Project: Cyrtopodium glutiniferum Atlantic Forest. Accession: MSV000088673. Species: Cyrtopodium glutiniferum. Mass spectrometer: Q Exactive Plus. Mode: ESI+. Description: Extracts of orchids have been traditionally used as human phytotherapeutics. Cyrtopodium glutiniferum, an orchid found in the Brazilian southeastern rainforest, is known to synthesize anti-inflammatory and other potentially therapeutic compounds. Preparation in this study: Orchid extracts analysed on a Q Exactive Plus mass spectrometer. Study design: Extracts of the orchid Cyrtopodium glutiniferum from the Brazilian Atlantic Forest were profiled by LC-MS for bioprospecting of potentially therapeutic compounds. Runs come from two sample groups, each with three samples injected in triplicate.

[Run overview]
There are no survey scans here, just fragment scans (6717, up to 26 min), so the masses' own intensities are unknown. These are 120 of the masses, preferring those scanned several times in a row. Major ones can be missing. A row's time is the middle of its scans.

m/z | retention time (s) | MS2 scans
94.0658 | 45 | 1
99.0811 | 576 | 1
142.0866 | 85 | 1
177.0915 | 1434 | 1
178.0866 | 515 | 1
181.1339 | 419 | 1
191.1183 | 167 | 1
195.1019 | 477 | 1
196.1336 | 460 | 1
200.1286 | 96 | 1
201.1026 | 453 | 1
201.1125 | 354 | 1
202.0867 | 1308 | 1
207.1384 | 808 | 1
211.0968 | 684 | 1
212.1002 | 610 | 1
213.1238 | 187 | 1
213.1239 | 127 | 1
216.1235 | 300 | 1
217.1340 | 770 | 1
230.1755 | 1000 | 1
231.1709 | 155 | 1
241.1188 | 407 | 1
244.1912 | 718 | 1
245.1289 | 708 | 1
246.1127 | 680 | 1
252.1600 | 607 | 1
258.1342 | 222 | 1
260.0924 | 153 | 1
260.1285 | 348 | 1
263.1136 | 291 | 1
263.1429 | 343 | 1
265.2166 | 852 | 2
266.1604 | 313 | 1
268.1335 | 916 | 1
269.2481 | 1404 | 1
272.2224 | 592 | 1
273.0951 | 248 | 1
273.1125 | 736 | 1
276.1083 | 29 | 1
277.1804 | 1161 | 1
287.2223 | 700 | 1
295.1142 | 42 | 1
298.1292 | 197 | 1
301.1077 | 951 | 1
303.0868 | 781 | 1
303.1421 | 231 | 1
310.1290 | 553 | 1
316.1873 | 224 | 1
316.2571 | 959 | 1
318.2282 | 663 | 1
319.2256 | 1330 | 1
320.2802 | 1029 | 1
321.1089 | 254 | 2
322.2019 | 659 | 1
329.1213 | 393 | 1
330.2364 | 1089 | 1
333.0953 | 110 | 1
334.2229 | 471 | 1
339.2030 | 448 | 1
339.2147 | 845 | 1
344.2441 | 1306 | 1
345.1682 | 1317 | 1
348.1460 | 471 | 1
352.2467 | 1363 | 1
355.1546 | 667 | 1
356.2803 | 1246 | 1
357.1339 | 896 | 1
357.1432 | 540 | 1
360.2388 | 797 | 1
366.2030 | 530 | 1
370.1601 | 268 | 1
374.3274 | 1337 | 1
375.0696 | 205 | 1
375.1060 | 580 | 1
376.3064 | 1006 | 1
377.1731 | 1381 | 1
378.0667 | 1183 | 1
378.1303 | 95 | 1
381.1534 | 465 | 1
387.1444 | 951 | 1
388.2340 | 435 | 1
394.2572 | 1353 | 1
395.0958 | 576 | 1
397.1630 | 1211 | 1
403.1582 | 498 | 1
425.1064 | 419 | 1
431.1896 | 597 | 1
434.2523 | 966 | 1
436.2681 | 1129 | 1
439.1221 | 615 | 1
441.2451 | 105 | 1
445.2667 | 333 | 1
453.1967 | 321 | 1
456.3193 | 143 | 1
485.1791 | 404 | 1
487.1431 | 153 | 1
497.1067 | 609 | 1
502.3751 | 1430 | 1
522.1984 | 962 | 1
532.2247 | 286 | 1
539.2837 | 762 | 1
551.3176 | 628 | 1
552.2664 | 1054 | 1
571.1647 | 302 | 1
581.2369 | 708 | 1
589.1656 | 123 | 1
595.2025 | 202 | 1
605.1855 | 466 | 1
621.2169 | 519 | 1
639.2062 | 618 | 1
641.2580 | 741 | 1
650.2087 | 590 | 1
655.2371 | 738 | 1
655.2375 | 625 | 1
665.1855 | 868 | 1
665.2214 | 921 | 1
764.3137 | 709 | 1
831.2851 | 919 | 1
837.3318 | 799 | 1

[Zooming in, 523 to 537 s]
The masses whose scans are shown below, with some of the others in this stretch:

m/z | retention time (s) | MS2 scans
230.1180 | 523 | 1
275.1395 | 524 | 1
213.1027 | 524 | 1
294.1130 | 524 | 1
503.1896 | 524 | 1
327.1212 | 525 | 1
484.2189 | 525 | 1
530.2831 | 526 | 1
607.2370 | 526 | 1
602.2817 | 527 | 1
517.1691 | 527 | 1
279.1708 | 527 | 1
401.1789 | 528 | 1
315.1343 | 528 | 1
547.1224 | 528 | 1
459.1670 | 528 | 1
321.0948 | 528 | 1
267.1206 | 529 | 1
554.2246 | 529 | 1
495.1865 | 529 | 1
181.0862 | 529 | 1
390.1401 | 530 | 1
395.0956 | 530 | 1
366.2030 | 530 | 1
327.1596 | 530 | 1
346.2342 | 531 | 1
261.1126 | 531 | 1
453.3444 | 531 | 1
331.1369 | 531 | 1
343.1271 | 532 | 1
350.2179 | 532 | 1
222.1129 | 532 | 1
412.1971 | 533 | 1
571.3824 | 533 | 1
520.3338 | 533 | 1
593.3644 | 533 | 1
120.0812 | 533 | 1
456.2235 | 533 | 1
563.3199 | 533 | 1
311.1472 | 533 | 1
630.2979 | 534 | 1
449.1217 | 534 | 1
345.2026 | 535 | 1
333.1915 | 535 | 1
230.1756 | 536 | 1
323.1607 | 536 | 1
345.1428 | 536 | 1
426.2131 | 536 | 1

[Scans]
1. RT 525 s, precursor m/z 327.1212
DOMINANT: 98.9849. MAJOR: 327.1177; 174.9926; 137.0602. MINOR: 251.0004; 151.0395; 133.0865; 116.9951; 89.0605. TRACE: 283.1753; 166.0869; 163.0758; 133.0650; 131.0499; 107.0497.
Low-mass fragments fit 151.0395 C8H7O3+, 133.0865 C6H13O3+, 89.0605 C4H9O2+.

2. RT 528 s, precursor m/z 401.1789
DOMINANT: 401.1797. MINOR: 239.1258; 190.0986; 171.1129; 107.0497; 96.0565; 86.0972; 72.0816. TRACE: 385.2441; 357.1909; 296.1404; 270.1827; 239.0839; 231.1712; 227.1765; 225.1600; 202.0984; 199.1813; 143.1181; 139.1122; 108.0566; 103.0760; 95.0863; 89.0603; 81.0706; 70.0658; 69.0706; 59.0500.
Mass differences fit CO2 to 357.1909, C6H10O5 to 239.1258. Low-mass fragments fit 139.1122 C9H15O+, 108.0566 C5H6N3+, 107.0497 C7H7O+, 103.0760 C5H11O2+, 96.0565 C4H6N3+, 89.0603 C4H9O2+, 86.0972 C5H12N+, 72.0816 C4H10N+, 70.0658 C4H8N+. Formula candidates: C15H25N6O7+ 0.17.

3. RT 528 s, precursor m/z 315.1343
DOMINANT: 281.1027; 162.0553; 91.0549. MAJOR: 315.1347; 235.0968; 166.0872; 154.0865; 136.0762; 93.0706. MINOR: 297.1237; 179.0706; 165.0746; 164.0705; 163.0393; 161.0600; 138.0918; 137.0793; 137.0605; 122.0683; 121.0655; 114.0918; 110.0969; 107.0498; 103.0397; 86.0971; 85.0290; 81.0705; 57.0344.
Ion formula probably C17H19N2O4+. This scan alone may not settle the call.
Assigned peaks: 57.0344 = C3H5O+; 81.0705 = C6H9+; 85.0290 = C4H5O2+; 86.0971 = C5H12N+; 91.0549 = C7H7+; 93.0706 = C7H9+; 103.0397 = C4H7O3+; 107.0498 = C7H7O+; 110.0969 = C7H12N+; 114.0918 = C6H12NO+; 121.0655 = C8H9O+; 136.0762 = C8H10NO+; 137.0605 = C8H9O2+; 138.0918 = C8H12NO+; 154.0865 = C8H12NO2+; 161.0600 = C10H9O2+; 162.0553 = C9H8NO2+; 163.0393 = C9H7O3+; 166.0872 = C9H12NO2+; 179.0706 = C10H11O3+; 315.1347 = C17H19N2O4+ (precursor)

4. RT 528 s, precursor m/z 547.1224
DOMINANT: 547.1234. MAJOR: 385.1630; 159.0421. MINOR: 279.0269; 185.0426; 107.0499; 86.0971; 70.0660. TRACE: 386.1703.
Low-mass fragments fit 107.0499 C7H7O+, 86.0971 C5H12N+, 70.0660 C4H8N+.

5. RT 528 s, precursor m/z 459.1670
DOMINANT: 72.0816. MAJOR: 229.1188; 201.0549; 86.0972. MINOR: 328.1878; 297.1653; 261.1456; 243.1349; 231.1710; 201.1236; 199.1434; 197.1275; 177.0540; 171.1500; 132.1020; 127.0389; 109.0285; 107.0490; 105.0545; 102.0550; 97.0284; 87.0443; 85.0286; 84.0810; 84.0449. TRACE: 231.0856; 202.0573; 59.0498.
Low-mass fragments fit 171.1500 C9H19N2O+, 87.0443 C4H7O2+, 86.0972 C5H12N+, 85.0286 C4H5O2+, 84.0810 C5H10N+, 84.0449 C4H6NO+, 72.0816 C4H10N+.

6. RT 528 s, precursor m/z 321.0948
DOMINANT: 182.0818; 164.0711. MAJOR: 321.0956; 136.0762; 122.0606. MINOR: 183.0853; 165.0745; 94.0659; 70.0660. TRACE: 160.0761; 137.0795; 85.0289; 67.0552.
Composition C14H18NaO7+; not identified further. Another ion of the same compound would help confirm this. Some main peaks are unassigned, so the spectrum may be mixed.

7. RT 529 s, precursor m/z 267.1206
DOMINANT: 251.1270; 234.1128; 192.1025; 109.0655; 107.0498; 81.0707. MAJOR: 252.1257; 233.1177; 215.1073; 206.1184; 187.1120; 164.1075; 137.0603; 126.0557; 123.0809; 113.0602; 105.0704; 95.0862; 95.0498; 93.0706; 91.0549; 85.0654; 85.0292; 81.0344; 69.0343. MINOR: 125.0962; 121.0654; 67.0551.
Ion formula probably C12H20NaO5+. This scan alone may not settle the call.
Assigned peaks: 67.0551 = C5H7+; 69.0343 = C4H5O+; 81.0344 = C5H5O+; 81.0707 = C6H9+; 85.0292 = C4H5O2+; 85.0654 = C5H9O+; 91.0549 = C7H7+; 93.0706 = C7H9+; 95.0498 = C6H7O+; 95.0862 = C7H11+; 105.0704 = C8H9+; 107.0498 = C7H7O+; 109.0655 = C7H9O+; 113.0602 = C6H9O2+; 121.0654 = C8H9O+; 123.0809 = C8H11O+; 125.0962 = C8H13O+; 137.0603 = C8H9O2+

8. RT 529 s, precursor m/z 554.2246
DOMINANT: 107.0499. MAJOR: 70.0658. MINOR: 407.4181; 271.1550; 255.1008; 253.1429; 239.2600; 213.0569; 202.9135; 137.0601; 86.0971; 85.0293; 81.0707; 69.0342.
Ion formula probably C26H36NO12+.
Assigned peaks: 69.0342 = C4H5O+; 81.0707 = C6H9+; 85.0293 = C4H5O2+; 107.0499 = C7H7O+; 137.0601 = C8H9O2+; 271.1550 = C14H23O5+

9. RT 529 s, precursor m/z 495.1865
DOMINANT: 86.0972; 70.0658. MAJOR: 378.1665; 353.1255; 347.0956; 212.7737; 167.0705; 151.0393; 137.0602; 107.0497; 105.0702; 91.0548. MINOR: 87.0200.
Low-mass fragments fit 107.0497 C7H7O+, 105.0702 C8H9+, 91.0548 C7H7+, 86.0972 C5H12N+, 70.0658 C4H8N+.

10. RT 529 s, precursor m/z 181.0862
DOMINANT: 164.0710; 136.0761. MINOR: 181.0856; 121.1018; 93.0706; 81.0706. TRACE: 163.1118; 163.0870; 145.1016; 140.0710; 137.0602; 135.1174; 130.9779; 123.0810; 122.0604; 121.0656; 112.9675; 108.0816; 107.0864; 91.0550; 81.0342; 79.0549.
Composition C10H13O3+; not identified further. This scan alone may not settle the call. Some main peaks are unassigned, so the spectrum may be mixed.

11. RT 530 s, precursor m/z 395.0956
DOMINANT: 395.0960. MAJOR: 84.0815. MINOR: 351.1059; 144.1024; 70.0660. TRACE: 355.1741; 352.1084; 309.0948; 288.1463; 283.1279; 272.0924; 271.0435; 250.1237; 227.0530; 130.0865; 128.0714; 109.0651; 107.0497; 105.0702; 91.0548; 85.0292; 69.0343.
Mass differences fit CO2 to 351.1059. Low-mass fragments fit 144.1024 C7H14NO2+, 130.0865 C6H12NO2+, 107.0497 C7H7O+, 91.0548 C7H7+, 84.0815 C5H10N+, 70.0660 C4H8N+, 69.0343 C4H5O+.

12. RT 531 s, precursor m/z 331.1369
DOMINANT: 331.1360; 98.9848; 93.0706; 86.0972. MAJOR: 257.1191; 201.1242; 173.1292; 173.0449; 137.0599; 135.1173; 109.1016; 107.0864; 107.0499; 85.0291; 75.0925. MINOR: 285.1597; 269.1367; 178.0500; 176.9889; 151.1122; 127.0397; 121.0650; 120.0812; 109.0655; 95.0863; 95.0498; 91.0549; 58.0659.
Low-mass fragments fit 173.1292 C8H17N2O2+, 151.1122 C10H15O+, 135.1173 C10H15+, 127.0397 C6H7O3+, 121.0650 C8H9O+, 120.0812 C8H10N+, 109.1016 C8H13+, 109.0655 C7H9O+, 107.0864 C8H11+, 107.0499 C7H7O+, 95.0863 C7H11+, 95.0498 C6H7O+, 93.0706 C7H9+, 91.0549 C7H7+, 86.0972 C5H12N+, 85.0291 C4H5O2+, 75.0925 C3H11N2+, 58.0659 C3H8N+.

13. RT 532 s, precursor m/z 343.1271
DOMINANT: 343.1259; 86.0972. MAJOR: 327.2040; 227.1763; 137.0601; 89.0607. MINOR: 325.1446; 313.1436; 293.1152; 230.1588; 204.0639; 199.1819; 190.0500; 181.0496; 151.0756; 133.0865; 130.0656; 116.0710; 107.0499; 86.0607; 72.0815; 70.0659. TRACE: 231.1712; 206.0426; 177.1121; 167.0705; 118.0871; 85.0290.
Low-mass fragments fit 133.0865 C6H13O3+, 130.0656 C9H8N+, 116.0710 C5H10NO2+, 107.0499 C7H7O+, 86.0972 C5H12N+, 86.0607 C4H8NO+, 72.0815 C4H10N+, 70.0659 C4H8N+. Formula candidates: C13H24KN2O6+ 0.08.

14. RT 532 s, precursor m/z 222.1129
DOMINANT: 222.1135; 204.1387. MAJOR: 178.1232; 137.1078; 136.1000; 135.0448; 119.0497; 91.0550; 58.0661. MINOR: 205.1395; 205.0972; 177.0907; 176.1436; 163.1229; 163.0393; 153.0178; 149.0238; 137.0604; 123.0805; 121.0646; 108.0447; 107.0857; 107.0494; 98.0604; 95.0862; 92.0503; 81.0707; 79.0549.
Composition C12H16NO3+; not identified further.
Assigned peaks: 58.0661 = C3H8N+; 79.0549 = C6H7+; 81.0707 = C6H9+; 91.0550 = C7H7+; 92.0503 = C6H6N+; 95.0862 = C7H11+; 98.0604 = C5H8NO+; 107.0494 = C7H7O+; 107.0857 = C8H11+; 108.0447 = C6H6NO+; 119.0497 = C8H7O+; 121.0646 = C8H9O+; 123.0805 = C8H11O+; 135.0448 = C8H7O2+; 137.0604 = C8H9O2+; 149.0238 = C8H5O3+; 163.0393 = C9H7O3+; 178.1232 = C11H16NO+; 222.1135 = C12H16NO3+ (precursor)

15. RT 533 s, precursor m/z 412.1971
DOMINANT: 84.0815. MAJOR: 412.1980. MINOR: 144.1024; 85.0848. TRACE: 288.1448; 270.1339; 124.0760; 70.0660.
C20H30NO8+; most likely C20H29NO8 as [M+H]+. No structure assigned.
Assigned peaks: 84.0815 = C5H10N+; 144.1024 = C7H14NO2+; 412.1980 = C20H30NO8+ (precursor)

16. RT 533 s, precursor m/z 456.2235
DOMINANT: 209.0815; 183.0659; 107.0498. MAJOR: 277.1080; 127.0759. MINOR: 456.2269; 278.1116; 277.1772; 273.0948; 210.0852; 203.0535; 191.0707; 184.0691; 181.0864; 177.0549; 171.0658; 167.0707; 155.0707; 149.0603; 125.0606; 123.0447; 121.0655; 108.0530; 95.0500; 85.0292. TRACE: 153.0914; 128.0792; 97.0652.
Low-mass fragments fit 127.0759 C7H11O2+, 125.0606 C7H9O2+, 123.0447 C7H7O2+, 121.0655 C8H9O+, 107.0498 C7H7O+, 95.0500 C6H7O+, 85.0292 C4H5O2+.

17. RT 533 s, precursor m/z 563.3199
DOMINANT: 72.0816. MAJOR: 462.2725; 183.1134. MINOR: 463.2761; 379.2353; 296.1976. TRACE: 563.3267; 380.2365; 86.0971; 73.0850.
Low-mass fragments fit 72.0816 C4H10N+.

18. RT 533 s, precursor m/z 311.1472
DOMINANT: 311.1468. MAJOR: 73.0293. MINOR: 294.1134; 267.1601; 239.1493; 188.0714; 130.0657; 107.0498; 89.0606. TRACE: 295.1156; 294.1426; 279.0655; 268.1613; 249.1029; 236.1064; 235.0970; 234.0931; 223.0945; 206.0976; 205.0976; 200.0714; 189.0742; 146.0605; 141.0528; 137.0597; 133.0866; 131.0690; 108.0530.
Ion formula probably C14H24NaO6+. Another ion of the same compound would help confirm this.
Assigned peaks: 73.0293 = C3H5O2+; 89.0606 = C4H9O2+; 107.0498 = C7H7O+; 133.0866 = C6H13O3+; 223.0945 = C10H16NaO4+; 239.1493 = C10H23O6+; 311.1468 = C14H24NaO6+ (precursor)

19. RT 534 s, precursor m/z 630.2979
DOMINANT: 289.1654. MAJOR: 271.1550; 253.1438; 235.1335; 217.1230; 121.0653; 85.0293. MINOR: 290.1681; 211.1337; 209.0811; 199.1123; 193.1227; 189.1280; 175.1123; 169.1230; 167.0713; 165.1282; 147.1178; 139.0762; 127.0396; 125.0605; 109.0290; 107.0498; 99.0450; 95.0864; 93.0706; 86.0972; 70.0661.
C26H48NO16+; most likely C26H44O16 as [M+NH4]+. No structure assigned.
Ranked candidates for C26H44O16 [M+NH4]+: CC(CC=CCC(C)C(CC(=O)O)OC1OC(CO)C(O)C(O)C1O)C(CC(=O)O)OC1OC(CO)C(O)C(O)C1O (16%); not listed (84%)
Assigned peaks: 85.0293 = C4H5O2+; 93.0706 = C7H9+; 95.0864 = C7H11+; 99.0450 = C5H7O2+; 107.0498 = C7H7O+; 109.0290 = C6H5O2+; 121.0653 = C8H9O+; 125.0605 = C7H9O2+; 127.0396 = C6H7O3+; 139.0762 = C8H11O2+; 147.1178 = C11H15+; 165.1282 = C11H17O+; 167.0713 = C9H11O3+; 169.1230 = C10H17O2+; 175.1123 = C12H15O+; 189.1280 = C13H17O+; 193.1227 = C12H17O2+; 199.1123 = C14H15O+; 209.0811 = C11H13O4+; 211.1337 = C12H19O3+; 217.1230 = C14H17O2+; 235.1335 = C14H19O3+; 271.1550 = C14H23O5+; 289.1654 = C14H25O6+

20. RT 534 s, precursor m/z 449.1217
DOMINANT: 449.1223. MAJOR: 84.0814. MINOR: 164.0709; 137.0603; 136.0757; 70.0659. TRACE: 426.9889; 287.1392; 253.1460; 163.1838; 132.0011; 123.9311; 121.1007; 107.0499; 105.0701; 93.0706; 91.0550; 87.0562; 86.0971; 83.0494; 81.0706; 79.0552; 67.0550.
Low-mass fragments fit 107.0499 C7H7O+, 105.0701 C8H9+, 93.0706 C7H9+, 91.0550 C7H7+, 87.0562 C3H7N2O+, 86.0971 C5H12N+, 84.0814 C5H10N+, 83.0494 C5H7O+, 81.0706 C6H9+, 70.0659 C4H8N+, 67.0550 C5H7+.

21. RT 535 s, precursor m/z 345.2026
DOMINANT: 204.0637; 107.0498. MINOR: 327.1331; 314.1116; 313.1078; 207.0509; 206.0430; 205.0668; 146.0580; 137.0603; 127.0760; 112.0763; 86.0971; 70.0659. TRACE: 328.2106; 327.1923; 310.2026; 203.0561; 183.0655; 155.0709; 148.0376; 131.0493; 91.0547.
C16H29N2O6+; most likely C16H28N2O6 as [M+H]+. No structure assigned. This scan alone may not settle the call.
Assigned peaks: 70.0659 = C4H8N+; 86.0971 = C5H12N+; 107.0498 = C7H7O+; 112.0763 = C6H10NO+; 127.0760 = C7H11O2+; 137.0603 = C8H9O2+; 203.0561 = C8H11O6+

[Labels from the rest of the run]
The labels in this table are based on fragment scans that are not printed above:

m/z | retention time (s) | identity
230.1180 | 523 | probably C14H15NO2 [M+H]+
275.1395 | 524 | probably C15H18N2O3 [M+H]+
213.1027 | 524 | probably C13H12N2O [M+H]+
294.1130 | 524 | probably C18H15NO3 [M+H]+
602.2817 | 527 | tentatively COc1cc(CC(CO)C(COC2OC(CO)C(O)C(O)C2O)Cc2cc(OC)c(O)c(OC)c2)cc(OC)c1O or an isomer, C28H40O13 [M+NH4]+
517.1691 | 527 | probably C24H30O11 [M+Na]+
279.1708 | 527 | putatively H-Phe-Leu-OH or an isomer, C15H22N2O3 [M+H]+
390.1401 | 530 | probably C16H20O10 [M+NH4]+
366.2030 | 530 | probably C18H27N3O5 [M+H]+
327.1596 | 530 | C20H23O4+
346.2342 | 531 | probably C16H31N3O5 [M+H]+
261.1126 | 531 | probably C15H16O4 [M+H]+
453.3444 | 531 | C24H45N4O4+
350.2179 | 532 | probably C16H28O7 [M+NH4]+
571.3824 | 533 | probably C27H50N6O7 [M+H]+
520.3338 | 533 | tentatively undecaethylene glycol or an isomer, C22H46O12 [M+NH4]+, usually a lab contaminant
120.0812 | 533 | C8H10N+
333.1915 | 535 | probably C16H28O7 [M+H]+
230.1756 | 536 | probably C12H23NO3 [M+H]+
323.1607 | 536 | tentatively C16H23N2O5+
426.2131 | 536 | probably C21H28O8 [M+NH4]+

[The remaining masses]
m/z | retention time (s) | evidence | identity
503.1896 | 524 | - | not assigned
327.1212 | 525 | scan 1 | not assigned
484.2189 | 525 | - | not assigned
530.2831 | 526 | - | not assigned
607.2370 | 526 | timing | probably [M+Na]+ of the molecule that gives 602.2817 (C28H40O13)
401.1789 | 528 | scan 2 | not assigned
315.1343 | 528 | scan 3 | tentatively C17H19N2O4+
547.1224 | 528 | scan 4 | not assigned
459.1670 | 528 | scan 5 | not assigned
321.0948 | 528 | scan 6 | probably C14H18NaO7+ (the spectrum may be mixed)
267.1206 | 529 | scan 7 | tentatively C12H20NaO5+
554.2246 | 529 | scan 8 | tentatively C26H36NO12+
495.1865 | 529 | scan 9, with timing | probably [M+H]+ of the molecule that gives 517.1691 (C24H30O11)
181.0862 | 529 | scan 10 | probably C10H13O3+ (the spectrum may be mixed)
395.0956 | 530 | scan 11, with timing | probably [M+Na]+ of the molecule that gives 390.1401 (C16H20O10)
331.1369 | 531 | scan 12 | not assigned
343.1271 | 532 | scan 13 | not assigned
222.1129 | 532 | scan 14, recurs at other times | C12H16NO3+ (perhaps background, or a peak's tail)
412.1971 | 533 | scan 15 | probably C20H29NO8 [M+H]+
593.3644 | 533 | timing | probably [M+Na]+ of the molecule that gives 571.3824 (C27H50N6O7)
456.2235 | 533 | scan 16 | not assigned
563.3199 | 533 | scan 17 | not assigned
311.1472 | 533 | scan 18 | tentatively C14H24NaO6+
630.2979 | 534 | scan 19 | probably C26H44O16 [M+NH4]+
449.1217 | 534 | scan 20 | not assigned
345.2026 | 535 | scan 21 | probably C16H28N2O6 [M+H]+
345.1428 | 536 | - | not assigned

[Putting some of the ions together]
- At 527 s, 2 masses probably come from one molecule, tentatively COc1cc(CC(CO)C(COC2OC(CO)C(O)C(O)C2O)Cc2cc(OC)c(O)c(OC)c2)cc(OC)c1O or an isomer (C28H40O13): 602.2817 [M+NH4]+ and 607.2370 [M+Na]+.
- At 527 s, 2 masses probably come from one molecule, C24H30O11: 517.1691 [M+Na]+ and 495.1865 [M+H]+.
- At 530 s, 2 masses probably come from one molecule, C16H20O10: 390.1401 [M+NH4]+ and 395.0956 [M+Na]+.
- At 533 s, 2 masses probably come from one molecule, C27H50N6O7: 571.3824 [M+H]+ and 593.3644 [M+Na]+.